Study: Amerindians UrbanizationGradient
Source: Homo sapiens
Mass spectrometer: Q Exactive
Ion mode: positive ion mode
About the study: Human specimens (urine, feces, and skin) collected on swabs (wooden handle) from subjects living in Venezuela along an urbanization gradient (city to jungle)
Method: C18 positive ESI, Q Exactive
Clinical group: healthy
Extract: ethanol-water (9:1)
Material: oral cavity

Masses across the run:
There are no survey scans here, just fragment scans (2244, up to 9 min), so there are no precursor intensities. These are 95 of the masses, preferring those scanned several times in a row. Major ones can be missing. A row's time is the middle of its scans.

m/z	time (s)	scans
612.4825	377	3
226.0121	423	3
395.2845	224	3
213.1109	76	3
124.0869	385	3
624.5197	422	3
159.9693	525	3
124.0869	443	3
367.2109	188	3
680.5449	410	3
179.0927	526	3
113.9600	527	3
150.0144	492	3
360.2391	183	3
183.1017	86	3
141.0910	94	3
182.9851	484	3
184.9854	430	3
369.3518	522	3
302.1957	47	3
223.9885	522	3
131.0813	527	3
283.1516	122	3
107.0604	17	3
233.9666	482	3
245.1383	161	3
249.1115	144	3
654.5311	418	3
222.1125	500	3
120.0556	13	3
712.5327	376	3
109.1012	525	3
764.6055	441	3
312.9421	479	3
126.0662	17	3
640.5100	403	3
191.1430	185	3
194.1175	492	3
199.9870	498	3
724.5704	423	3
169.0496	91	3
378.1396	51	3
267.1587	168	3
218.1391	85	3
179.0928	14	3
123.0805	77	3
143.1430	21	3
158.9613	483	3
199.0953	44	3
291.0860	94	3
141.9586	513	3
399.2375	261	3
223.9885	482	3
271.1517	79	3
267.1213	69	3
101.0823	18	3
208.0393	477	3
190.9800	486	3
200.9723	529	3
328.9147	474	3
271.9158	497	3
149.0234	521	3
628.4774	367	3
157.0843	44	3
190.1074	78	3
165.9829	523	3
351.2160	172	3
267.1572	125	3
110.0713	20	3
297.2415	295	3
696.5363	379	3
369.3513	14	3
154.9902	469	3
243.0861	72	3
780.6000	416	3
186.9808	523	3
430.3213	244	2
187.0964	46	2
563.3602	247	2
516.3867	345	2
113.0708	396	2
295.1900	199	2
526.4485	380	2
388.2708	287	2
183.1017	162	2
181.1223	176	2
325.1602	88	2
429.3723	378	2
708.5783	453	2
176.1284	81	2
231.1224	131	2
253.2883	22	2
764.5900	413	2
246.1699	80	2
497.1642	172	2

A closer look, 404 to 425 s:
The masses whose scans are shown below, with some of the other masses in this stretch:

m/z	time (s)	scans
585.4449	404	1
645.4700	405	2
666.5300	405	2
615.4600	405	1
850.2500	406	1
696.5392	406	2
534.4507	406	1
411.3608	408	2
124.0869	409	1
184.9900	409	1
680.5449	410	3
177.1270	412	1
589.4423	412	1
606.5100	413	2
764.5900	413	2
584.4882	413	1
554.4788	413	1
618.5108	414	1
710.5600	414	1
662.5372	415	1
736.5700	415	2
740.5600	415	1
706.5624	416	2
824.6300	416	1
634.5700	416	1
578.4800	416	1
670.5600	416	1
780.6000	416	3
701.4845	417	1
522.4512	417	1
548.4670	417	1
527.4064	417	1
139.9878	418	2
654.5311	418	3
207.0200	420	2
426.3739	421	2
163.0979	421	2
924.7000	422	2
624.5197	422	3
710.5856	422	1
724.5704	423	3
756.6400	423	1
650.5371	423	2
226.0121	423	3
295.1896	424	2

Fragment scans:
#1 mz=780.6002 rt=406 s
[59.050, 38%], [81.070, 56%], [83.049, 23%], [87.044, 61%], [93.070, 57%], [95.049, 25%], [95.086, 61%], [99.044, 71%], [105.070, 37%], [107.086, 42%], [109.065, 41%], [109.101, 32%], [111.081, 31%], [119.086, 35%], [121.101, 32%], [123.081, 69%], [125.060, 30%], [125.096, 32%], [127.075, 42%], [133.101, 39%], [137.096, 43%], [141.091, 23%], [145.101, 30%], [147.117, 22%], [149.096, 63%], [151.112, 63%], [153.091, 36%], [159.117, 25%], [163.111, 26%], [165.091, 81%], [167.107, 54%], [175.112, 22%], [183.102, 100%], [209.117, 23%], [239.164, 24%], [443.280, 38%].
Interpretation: Small ions: 159.117 C12H15+, 151.112 C10H15O+, 147.117 C11H15+, 145.101 C11H13+, 119.086 C9H11+, 109.101 C8H13+, 109.065 C7H9O+, 107.086 C8H11+, 105.070 C8H9+, 95.086 C7H11+, 95.049 C6H7O+, 93.070 C7H9+, 87.044 C4H7O2+, 83.049 C5H7O+, 81.070 C6H9+, 59.050 C3H7O+. Formula: undetermined. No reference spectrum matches.

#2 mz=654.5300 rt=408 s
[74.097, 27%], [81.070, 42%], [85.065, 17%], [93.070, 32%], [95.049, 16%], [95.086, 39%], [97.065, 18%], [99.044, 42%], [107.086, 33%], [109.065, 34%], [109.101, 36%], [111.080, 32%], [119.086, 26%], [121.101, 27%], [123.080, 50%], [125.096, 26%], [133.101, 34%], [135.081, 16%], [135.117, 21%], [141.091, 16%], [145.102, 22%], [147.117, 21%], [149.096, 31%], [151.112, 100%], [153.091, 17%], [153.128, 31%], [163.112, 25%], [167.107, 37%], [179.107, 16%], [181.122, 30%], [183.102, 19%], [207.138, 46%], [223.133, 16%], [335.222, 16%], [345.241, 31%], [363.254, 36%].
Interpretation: Ion formula probably C38H72NO7+. Estimated probability 0.81.
Assigned peaks: 345.241: C22H33O3+ | 335.222: C20H31O4+ | 223.133: C13H19O3+ | 207.138: C13H19O2+ | 183.102: C10H15O3+ | 181.122: C11H17O2+ | 179.107: C11H15O2+ | 167.107: C10H15O2+ | 163.112: C11H15O+ | 153.128: C10H17O+ | 153.091: C9H13O2+ | 151.112: C10H15O+ | 147.117: C11H15+ | 145.102: C11H13+ | 141.091: C8H13O2+ | 135.117: C10H15+ | 119.086: C9H11+ | 111.080: C7H11O+ | 109.101: C8H13+ | 109.065: C7H9O+ | 107.086: C8H11+ | 99.044: C5H7O2+ | 97.065: C6H9O+ | 95.086: C7H11+ | 95.049: C6H7O+ | 93.070: C7H9+ | 85.065: C5H9O+ | 81.070: C6H9+

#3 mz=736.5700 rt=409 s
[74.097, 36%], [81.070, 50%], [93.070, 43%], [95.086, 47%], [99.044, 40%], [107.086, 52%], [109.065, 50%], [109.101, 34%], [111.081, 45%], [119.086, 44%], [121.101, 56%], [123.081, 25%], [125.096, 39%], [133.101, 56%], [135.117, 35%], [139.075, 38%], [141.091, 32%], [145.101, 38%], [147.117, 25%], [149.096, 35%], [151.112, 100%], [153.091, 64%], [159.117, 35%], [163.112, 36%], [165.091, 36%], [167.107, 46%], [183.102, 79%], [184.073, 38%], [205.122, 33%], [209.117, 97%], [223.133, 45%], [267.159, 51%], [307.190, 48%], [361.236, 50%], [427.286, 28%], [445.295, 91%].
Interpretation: Formula candidates: C43H78NO8+, score 0.60. If right, neutral C43H77NO8, [M+H]+. If C43H78NO8+: fragments: 361.236 C22H33O4+, 307.190 C18H27O4+, 267.159 C15H23O4+, 223.133 C13H19O3+, 209.117 C12H17O3+, 205.122 C13H17O2+, 183.102 C10H15O3+, 167.107 C10H15O2+, 165.091 C10H13O2+, 163.112 C11H15O+, 159.117 C12H15+, 153.091 C9H13O2+, 151.112 C10H15O+, 147.117 C11H15+, 145.101 C11H13+, 141.091 C8H13O2+, 139.075 C8H11O2+, 135.117 C10H15+, 119.086 C9H11+, 111.081 C7H11O+, 109.101 C8H13+, 109.065 C7H9O+, 107.086 C8H11+, 99.044 C5H7O2+, 95.086 C7H11+, 93.070 C7H9+, 81.070 C6H9+, 74.097 C4H12N+. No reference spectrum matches.

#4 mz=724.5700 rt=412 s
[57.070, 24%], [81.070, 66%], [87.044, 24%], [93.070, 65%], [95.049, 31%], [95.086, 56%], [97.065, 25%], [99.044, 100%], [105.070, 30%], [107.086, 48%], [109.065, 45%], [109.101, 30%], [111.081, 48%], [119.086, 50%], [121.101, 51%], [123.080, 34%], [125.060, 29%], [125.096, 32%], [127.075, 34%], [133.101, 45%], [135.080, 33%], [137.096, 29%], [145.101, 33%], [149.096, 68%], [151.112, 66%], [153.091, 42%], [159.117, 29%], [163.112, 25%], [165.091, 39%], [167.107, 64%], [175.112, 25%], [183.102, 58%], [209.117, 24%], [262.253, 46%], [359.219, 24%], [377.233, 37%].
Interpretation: Tentatively the lipid HexCer 36:3;O2 (C42H77NO8, [M+H]+). A better scan would help confirm this. Estimated probability 0.53.
Assigned peaks: 377.233: C22H33O5+ | 262.253: C18H32N+ | 209.117: C12H17O3+ | 183.102: C10H15O3+ | 175.112: C12H15O+ | 167.107: C10H15O2+ | 165.091: C10H13O2+ | 163.112: C11H15O+ | 159.117: C12H15+ | 153.091: C9H13O2+ | 151.112: C10H15O+ | 145.101: C11H13+ | 137.096: C9H13O+ | 127.075: C7H11O2+ | 125.060: C7H9O2+ | 119.086: C9H11+ | 111.081: C7H11O+ | 109.101: C8H13+ | 109.065: C7H9O+ | 107.086: C8H11+ | 105.070: C8H9+ | 99.044: C5H7O2+ | 97.065: C6H9O+ | 95.086: C7H11+ | 95.049: C6H7O+ | 93.070: C7H9+ | 87.044: C4H7O2+ | 81.070: C6H9+ | 57.070: C4H9+

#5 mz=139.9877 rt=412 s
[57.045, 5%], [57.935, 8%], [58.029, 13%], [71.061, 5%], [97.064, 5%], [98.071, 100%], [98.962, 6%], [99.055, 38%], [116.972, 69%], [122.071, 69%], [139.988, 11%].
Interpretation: Likely inorganic or metal-containing ion. A better scan would help confirm this. Estimated probability 0.78.

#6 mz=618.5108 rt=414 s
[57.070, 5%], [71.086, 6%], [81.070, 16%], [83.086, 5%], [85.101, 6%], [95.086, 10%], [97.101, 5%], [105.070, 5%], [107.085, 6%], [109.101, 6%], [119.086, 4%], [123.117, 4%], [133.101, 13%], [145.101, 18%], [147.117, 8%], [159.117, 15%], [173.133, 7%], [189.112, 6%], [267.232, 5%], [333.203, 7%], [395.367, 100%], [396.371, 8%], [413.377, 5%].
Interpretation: Likely formula C38H64O5 ([M+NH4]+, ion C38H68NO5+). Estimated probability 0.78.
Assigned peaks: 413.377: C29H49O+ | 395.367: C29H47+ | 267.232: C17H31O2+ | 189.112: C9H17O4+ | 173.133: C13H17+ | 159.117: C12H15+ | 147.117: C11H15+ | 145.101: C11H13+ | 123.117: C9H15+ | 119.086: C9H11+ | 109.101: C8H13+ | 107.085: C8H11+ | 105.070: C8H9+ | 97.101: C7H13+ | 95.086: C7H11+ | 85.101: C6H13+ | 83.086: C6H11+ | 81.070: C6H9+ | 71.086: C5H11+ | 57.070: C4H9+

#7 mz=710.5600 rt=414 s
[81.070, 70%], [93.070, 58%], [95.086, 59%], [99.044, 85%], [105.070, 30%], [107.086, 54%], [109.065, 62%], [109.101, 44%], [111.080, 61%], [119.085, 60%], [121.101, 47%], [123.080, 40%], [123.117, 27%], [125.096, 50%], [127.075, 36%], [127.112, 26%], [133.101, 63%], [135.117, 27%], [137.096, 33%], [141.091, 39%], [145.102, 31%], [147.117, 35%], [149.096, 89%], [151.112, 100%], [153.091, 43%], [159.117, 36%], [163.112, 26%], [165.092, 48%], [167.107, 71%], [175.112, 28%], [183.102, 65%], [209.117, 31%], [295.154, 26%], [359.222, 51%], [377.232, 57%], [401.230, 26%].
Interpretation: Small ions: 165.092 C10H13O2+, 159.117 C12H15+, 147.117 C11H15+, 145.102 C11H13+, 141.091 C8H13O2+, 135.117 C10H15+, 123.117 C9H15+, 119.085 C9H11+, 109.101 C8H13+, 107.086 C8H11+, 105.070 C8H9+, 95.086 C7H11+, 93.070 C7H9+, 81.070 C6H9+. Formula candidates: C41H76NO8+, score 0.22. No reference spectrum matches.

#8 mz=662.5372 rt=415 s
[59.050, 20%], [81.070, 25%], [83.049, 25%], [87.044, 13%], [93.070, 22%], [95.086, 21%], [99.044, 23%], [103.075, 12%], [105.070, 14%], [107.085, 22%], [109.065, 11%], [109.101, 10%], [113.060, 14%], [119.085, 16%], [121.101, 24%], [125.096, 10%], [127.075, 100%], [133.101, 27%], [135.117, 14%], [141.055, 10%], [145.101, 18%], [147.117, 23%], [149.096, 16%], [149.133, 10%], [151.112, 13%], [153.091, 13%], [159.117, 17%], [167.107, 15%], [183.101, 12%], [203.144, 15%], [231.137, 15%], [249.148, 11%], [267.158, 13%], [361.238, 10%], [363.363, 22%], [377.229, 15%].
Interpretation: Small ions: 159.117 C12H15+, 151.112 C10H15O+, 149.133 C11H17+, 147.117 C11H15+, 145.101 C11H13+, 135.117 C10H15+, 119.085 C9H11+, 109.101 C8H13+, 109.065 C7H9O+, 107.085 C8H11+, 105.070 C8H9+, 99.044 C5H7O2+, 95.086 C7H11+, 93.070 C7H9+, 87.044 C4H7O2+, 83.049 C5H7O+, 81.070 C6H9+, 59.050 C3H7O+. Formula candidates: C40H72NO6+, score 0.43. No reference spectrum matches.

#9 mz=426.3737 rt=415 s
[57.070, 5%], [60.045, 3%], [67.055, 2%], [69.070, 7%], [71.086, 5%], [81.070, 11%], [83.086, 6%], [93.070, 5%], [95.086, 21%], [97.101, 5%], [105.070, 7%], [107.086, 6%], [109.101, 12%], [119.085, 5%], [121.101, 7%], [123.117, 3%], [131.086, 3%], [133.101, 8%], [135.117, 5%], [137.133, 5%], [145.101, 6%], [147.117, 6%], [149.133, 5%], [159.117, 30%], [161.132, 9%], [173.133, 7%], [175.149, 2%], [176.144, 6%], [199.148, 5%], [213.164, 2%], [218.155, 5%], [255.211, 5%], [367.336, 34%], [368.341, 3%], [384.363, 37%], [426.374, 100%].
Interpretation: Ion formula probably C29H48NO+. Estimated probability 0.76. Class: Steroids and steroid derivatives.
Structure candidates, most likely first: CC(=O)NC1CCC2(C)C(=CC=C3C2CCC2(C)C3CCC2C(C)CCCC(C)C)C1 as [M+H]+: 0.07 | CC(=O)NC1CC2C3CCC(C(C)CCCC(C)C)C3(C)CCC2C2(C)CCC(O)CC12O as [M+H-2H2O]+: 0.04 | other: 0.89
Assigned peaks: 426.374: C29H48NO+ precursor | 384.363: C27H46N+ (C2H2O lost) | 367.336: C27H43+ (C2H5NO lost) | 255.211: C19H27+ (C10H21NO lost) | 218.155: C14H20NO+ | 213.164: C16H21+ | 199.148: C15H19+ | 176.144: C12H18N+ | 175.149: C13H19+ | 173.133: C13H17+ | 161.132: C12H17+ | 159.117: C12H15+ | 149.133: C11H17+ | 147.117: C11H15+ | 145.101: C11H13+ | 137.133: C10H17+ | 135.117: C10H15+ | 131.086: C10H11+ | 123.117: C9H15+ | 119.085: C9H11+ | 109.101: C8H13+ | 107.086: C8H11+ | 105.070: C8H9+ | 97.101: C7H13+ | 95.086: C7H11+ | 93.070: C7H9+ | 83.086: C6H11+ | 81.070: C6H9+ | 71.086: C5H11+ | 69.070: C5H9+ | 67.055: C5H7+ | 60.045: C2H6NO+ | 57.070: C4H9+

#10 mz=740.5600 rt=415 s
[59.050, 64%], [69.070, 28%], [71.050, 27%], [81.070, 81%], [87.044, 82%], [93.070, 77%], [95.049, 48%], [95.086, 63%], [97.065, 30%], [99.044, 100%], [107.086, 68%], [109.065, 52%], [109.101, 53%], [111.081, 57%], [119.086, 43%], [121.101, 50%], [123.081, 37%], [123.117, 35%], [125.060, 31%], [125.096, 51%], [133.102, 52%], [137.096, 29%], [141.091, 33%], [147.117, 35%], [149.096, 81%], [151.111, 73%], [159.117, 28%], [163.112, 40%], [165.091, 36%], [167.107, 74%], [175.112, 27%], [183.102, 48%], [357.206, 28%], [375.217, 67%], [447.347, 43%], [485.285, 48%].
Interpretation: Formula candidates: C42H79NO7P+, score 0.75; C49H74NO4+, score 0.20. If right, neutral C42H78NO7P, [M+H]+. If C42H79NO7P+: peaks explained: 447.347 C28H47O4+, 357.206 C22H29O4+, 183.102 C10H15O3+, 175.112 C12H15O+, 167.107 C10H15O2+, 165.091 C10H13O2+, 163.112 C11H15O+, 159.117 C12H15+, 151.111 C10H15O+, 147.117 C11H15+, 141.091 C8H13O2+, 137.096 C9H13O+, 125.060 C7H9O2+, 123.117 C9H15+, 119.086 C9H11+, 111.081 C7H11O+, 109.101 C8H13+, 109.065 C7H9O+, 107.086 C8H11+, 99.044 C5H7O2+, 97.065 C6H9O+, 95.086 C7H11+, 95.049 C6H7O+, 93.070 C7H9+, 87.044 C4H7O2+, 81.070 C6H9+, 71.050 C4H7O+, 69.070 C5H9+, 59.050 C3H7O+. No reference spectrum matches.

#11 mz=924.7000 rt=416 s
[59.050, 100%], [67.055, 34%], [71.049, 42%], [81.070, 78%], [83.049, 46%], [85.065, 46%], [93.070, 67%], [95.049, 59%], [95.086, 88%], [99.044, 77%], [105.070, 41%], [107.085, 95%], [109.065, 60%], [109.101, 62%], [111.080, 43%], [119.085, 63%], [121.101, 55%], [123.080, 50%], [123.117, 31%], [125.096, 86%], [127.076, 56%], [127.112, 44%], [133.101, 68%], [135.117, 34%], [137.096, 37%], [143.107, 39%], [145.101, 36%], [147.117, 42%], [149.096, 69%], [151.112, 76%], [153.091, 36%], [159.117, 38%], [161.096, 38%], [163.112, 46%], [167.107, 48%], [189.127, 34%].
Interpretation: Small ions: 159.117 C12H15+, 151.112 C10H15O+, 147.117 C11H15+, 145.101 C11H13+, 135.117 C10H15+, 127.076 C7H11O2+, 123.117 C9H15+, 119.085 C9H11+, 109.101 C8H13+, 107.085 C8H11+, 105.070 C8H9+, 95.086 C7H11+, 95.049 C6H7O+, 93.070 C7H9+, 85.065 C5H9O+, 83.049 C5H7O+, 81.070 C6H9+, 71.049 C4H7O+, 67.055 C5H7+, 59.050 C3H7O+. Formula: undetermined. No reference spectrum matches.

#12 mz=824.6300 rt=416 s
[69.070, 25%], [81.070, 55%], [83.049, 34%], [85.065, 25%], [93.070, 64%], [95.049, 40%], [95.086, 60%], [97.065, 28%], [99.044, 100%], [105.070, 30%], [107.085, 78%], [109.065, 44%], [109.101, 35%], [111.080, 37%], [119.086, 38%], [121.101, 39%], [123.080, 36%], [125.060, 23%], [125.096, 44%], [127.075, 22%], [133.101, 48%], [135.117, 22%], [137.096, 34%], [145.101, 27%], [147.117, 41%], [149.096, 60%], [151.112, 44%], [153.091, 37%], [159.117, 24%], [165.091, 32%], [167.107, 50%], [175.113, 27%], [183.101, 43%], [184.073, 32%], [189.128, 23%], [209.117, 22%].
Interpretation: Small ions: 159.117 C12H15+, 151.112 C10H15O+, 147.117 C11H15+, 145.101 C11H13+, 135.117 C10H15+, 119.086 C9H11+, 109.101 C8H13+, 109.065 C7H9O+, 107.085 C8H11+, 105.070 C8H9+, 99.044 C5H7O2+, 95.086 C7H11+, 93.070 C7H9+, 81.070 C6H9+, 69.070 C5H9+. Formula: undetermined. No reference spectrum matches.

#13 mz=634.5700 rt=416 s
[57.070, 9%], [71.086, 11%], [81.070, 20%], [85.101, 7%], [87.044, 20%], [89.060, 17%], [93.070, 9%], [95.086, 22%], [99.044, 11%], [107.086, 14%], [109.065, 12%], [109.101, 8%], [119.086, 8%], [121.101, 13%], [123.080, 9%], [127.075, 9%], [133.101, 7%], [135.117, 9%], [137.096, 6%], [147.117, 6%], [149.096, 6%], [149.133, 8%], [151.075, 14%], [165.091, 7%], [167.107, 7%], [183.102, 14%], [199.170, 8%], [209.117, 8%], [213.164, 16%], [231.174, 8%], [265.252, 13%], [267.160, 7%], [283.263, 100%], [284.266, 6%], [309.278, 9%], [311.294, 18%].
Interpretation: Small ions: 149.133 C11H17+, 147.117 C11H15+, 137.096 C9H13O+, 135.117 C10H15+, 119.086 C9H11+, 109.101 C8H13+, 107.086 C8H11+, 95.086 C7H11+, 93.070 C7H9+, 89.060 C4H9O2+, 87.044 C4H7O2+, 85.101 C6H13+, 81.070 C6H9+, 71.086 C5H11+, 57.070 C4H9+. Possible markers: 89.060 (polyethylene glycol unit). Formula: undetermined. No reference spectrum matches.

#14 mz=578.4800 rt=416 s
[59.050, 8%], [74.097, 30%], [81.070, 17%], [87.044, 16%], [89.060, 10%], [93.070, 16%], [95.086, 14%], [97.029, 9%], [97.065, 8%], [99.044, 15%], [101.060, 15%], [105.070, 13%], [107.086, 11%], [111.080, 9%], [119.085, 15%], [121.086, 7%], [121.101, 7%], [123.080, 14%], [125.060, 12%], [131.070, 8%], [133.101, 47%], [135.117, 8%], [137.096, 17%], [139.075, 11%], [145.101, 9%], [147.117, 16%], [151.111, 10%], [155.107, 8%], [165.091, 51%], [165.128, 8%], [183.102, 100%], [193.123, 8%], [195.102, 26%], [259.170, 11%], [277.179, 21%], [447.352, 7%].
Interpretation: Small ions: 155.107 C9H15O2+, 147.117 C11H15+, 145.101 C11H13+, 135.117 C10H15+, 119.085 C9H11+, 107.086 C8H11+, 105.070 C8H9+, 97.029 C5H5O2+, 95.086 C7H11+, 93.070 C7H9+, 89.060 C4H9O2+, 87.044 C4H7O2+, 81.070 C6H9+, 74.097 C4H12N+, 59.050 C3H7O+. Formula candidates: C35H64NO5+, score 0.48. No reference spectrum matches.

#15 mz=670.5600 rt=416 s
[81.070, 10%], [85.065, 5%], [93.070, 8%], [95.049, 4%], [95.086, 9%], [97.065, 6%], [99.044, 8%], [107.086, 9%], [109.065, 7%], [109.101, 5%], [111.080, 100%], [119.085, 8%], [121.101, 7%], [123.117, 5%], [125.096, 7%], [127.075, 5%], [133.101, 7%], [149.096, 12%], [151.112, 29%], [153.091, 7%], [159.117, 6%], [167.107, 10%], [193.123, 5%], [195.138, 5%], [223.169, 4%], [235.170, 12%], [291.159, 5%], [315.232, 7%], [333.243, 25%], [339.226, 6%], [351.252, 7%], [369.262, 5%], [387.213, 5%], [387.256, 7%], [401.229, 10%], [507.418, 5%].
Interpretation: Ion formula probably C39H76NO7+. Estimated probability 0.63.
Assigned peaks: 369.262: C21H37O5+ | 351.252: C21H35O4+ | 333.243: C21H33O3+ | 315.232: C21H31O2+ | 291.159: C17H23O4+ | 235.170: C15H23O2+ | 223.169: C14H23O2+ | 195.138: C12H19O2+ | 193.123: C12H17O2+ | 167.107: C10H15O2+ | 159.117: C12H15+ | 153.091: C9H13O2+ | 151.112: C10H15O+ | 127.075: C7H11O2+ | 123.117: C9H15+ | 119.085: C9H11+ | 111.080: C7H11O+ | 109.101: C8H13+ | 109.065: C7H9O+ | 107.086: C8H11+ | 99.044: C5H7O2+ | 97.065: C6H9O+ | 95.086: C7H11+ | 95.049: C6H7O+ | 93.070: C7H9+ | 85.065: C5H9O+ | 81.070: C6H9+

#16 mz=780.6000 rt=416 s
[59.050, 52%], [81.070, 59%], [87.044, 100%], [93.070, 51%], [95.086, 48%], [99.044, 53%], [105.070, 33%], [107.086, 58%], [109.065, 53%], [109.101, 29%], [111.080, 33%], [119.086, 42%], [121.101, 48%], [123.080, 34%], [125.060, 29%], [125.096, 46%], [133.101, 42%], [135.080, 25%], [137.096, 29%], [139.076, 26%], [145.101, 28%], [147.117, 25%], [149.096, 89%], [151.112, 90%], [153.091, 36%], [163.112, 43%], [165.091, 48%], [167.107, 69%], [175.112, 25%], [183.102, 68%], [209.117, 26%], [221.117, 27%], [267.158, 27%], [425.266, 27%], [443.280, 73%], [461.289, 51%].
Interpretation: Small ions: 147.117 C11H15+, 145.101 C11H13+, 119.086 C9H11+, 109.101 C8H13+, 107.086 C8H11+, 105.070 C8H9+, 95.086 C7H11+, 93.070 C7H9+, 87.044 C4H7O2+, 81.070 C6H9+, 59.050 C3H7O+. Formula: undetermined. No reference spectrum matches.

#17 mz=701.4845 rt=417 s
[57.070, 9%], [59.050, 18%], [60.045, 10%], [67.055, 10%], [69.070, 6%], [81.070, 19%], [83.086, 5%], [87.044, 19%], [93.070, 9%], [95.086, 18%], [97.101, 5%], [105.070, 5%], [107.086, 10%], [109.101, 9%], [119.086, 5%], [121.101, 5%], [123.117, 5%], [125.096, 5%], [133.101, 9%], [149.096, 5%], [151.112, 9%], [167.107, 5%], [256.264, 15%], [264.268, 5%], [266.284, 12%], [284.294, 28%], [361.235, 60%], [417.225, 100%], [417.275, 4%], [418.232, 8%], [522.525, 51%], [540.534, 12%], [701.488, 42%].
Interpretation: Small ions: 151.112 C10H15O+, 123.117 C9H15+, 109.101 C8H13+, 107.086 C8H11+, 105.070 C8H9+, 97.101 C7H13+, 95.086 C7H11+, 93.070 C7H9+, 87.044 C4H7O2+, 81.070 C6H9+, 69.070 C5H9+, 67.055 C5H7+, 60.045 C2H6NO+, 59.050 C3H7O+, 57.070 C4H9+. Formula candidates: C37H70N2O8P+, score 0.09. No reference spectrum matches.

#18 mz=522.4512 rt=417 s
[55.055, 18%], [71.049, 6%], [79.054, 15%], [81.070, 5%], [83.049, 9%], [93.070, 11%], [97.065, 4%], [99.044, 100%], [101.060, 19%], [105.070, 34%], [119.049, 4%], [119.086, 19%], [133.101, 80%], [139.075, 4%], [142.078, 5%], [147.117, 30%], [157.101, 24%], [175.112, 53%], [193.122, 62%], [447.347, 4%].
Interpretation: Formula candidates: C32H60NO4+, score 0.89. If C32H60NO4+: fragment formulas: 193.122 C12H17O2+, 175.112 C12H15O+, 157.101 C12H13+, 147.117 C11H15+, 139.075 C8H11O2+, 119.086 C9H11+, 119.049 C8H7O+, 105.070 C8H9+, 101.060 C5H9O2+, 99.044 C5H7O2+, 97.065 C6H9O+, 93.070 C7H9+, 83.049 C5H7O+, 81.070 C6H9+, 79.054 C6H7+, 71.049 C4H7O+, 55.055 C4H7+. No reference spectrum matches.

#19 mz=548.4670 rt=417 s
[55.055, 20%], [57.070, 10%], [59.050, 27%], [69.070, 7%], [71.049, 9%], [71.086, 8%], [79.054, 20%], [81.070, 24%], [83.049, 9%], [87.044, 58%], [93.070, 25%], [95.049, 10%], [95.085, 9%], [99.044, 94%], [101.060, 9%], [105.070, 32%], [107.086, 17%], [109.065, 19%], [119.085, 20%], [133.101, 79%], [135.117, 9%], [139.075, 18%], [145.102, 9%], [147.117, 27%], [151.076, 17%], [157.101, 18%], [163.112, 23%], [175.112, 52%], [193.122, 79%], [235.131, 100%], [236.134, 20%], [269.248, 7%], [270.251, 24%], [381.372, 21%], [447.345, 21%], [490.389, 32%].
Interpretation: Small ions: 157.101 C12H13+, 147.117 C11H15+, 145.102 C11H13+, 135.117 C10H15+, 119.085 C9H11+, 107.086 C8H11+, 105.070 C8H9+, 95.085 C7H11+, 93.070 C7H9+, 87.044 C4H7O2+, 81.070 C6H9+, 79.054 C6H7+, 71.086 C5H11+, 71.049 C4H7O+, 69.070 C5H9+, 59.050 C3H7O+, 57.070 C4H9+, 55.055 C4H7+. Formula: undetermined. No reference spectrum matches.

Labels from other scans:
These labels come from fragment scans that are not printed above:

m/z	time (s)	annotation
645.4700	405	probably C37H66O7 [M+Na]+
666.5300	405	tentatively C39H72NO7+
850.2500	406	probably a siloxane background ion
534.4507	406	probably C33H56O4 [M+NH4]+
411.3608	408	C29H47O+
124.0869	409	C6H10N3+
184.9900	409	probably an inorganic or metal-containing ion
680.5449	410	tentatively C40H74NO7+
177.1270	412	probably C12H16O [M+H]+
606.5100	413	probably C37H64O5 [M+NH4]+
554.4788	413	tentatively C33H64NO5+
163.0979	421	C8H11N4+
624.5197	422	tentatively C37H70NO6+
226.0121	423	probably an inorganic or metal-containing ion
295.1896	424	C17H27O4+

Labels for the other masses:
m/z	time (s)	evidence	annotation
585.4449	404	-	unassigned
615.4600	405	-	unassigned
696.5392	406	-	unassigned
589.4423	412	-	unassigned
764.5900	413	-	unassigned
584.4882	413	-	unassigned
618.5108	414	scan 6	probably C38H64O5 [M+NH4]+
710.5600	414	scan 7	unassigned
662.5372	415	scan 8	unassigned
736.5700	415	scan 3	unassigned
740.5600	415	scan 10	unassigned
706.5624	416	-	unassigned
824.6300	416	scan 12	unassigned
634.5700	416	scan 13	unassigned
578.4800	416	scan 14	unassigned
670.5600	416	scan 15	tentatively C39H76NO7+
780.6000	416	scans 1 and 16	unassigned
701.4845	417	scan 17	unassigned
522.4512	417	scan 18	unassigned
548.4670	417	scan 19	unassigned
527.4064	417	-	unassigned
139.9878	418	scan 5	probably an inorganic or metal-containing ion
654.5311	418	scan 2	tentatively C38H72NO7+
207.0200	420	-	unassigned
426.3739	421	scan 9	tentatively C29H48NO+
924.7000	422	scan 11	unassigned
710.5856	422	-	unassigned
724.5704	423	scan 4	tentatively HexCer 36:3;O2, C42H77NO8 [M+H]+
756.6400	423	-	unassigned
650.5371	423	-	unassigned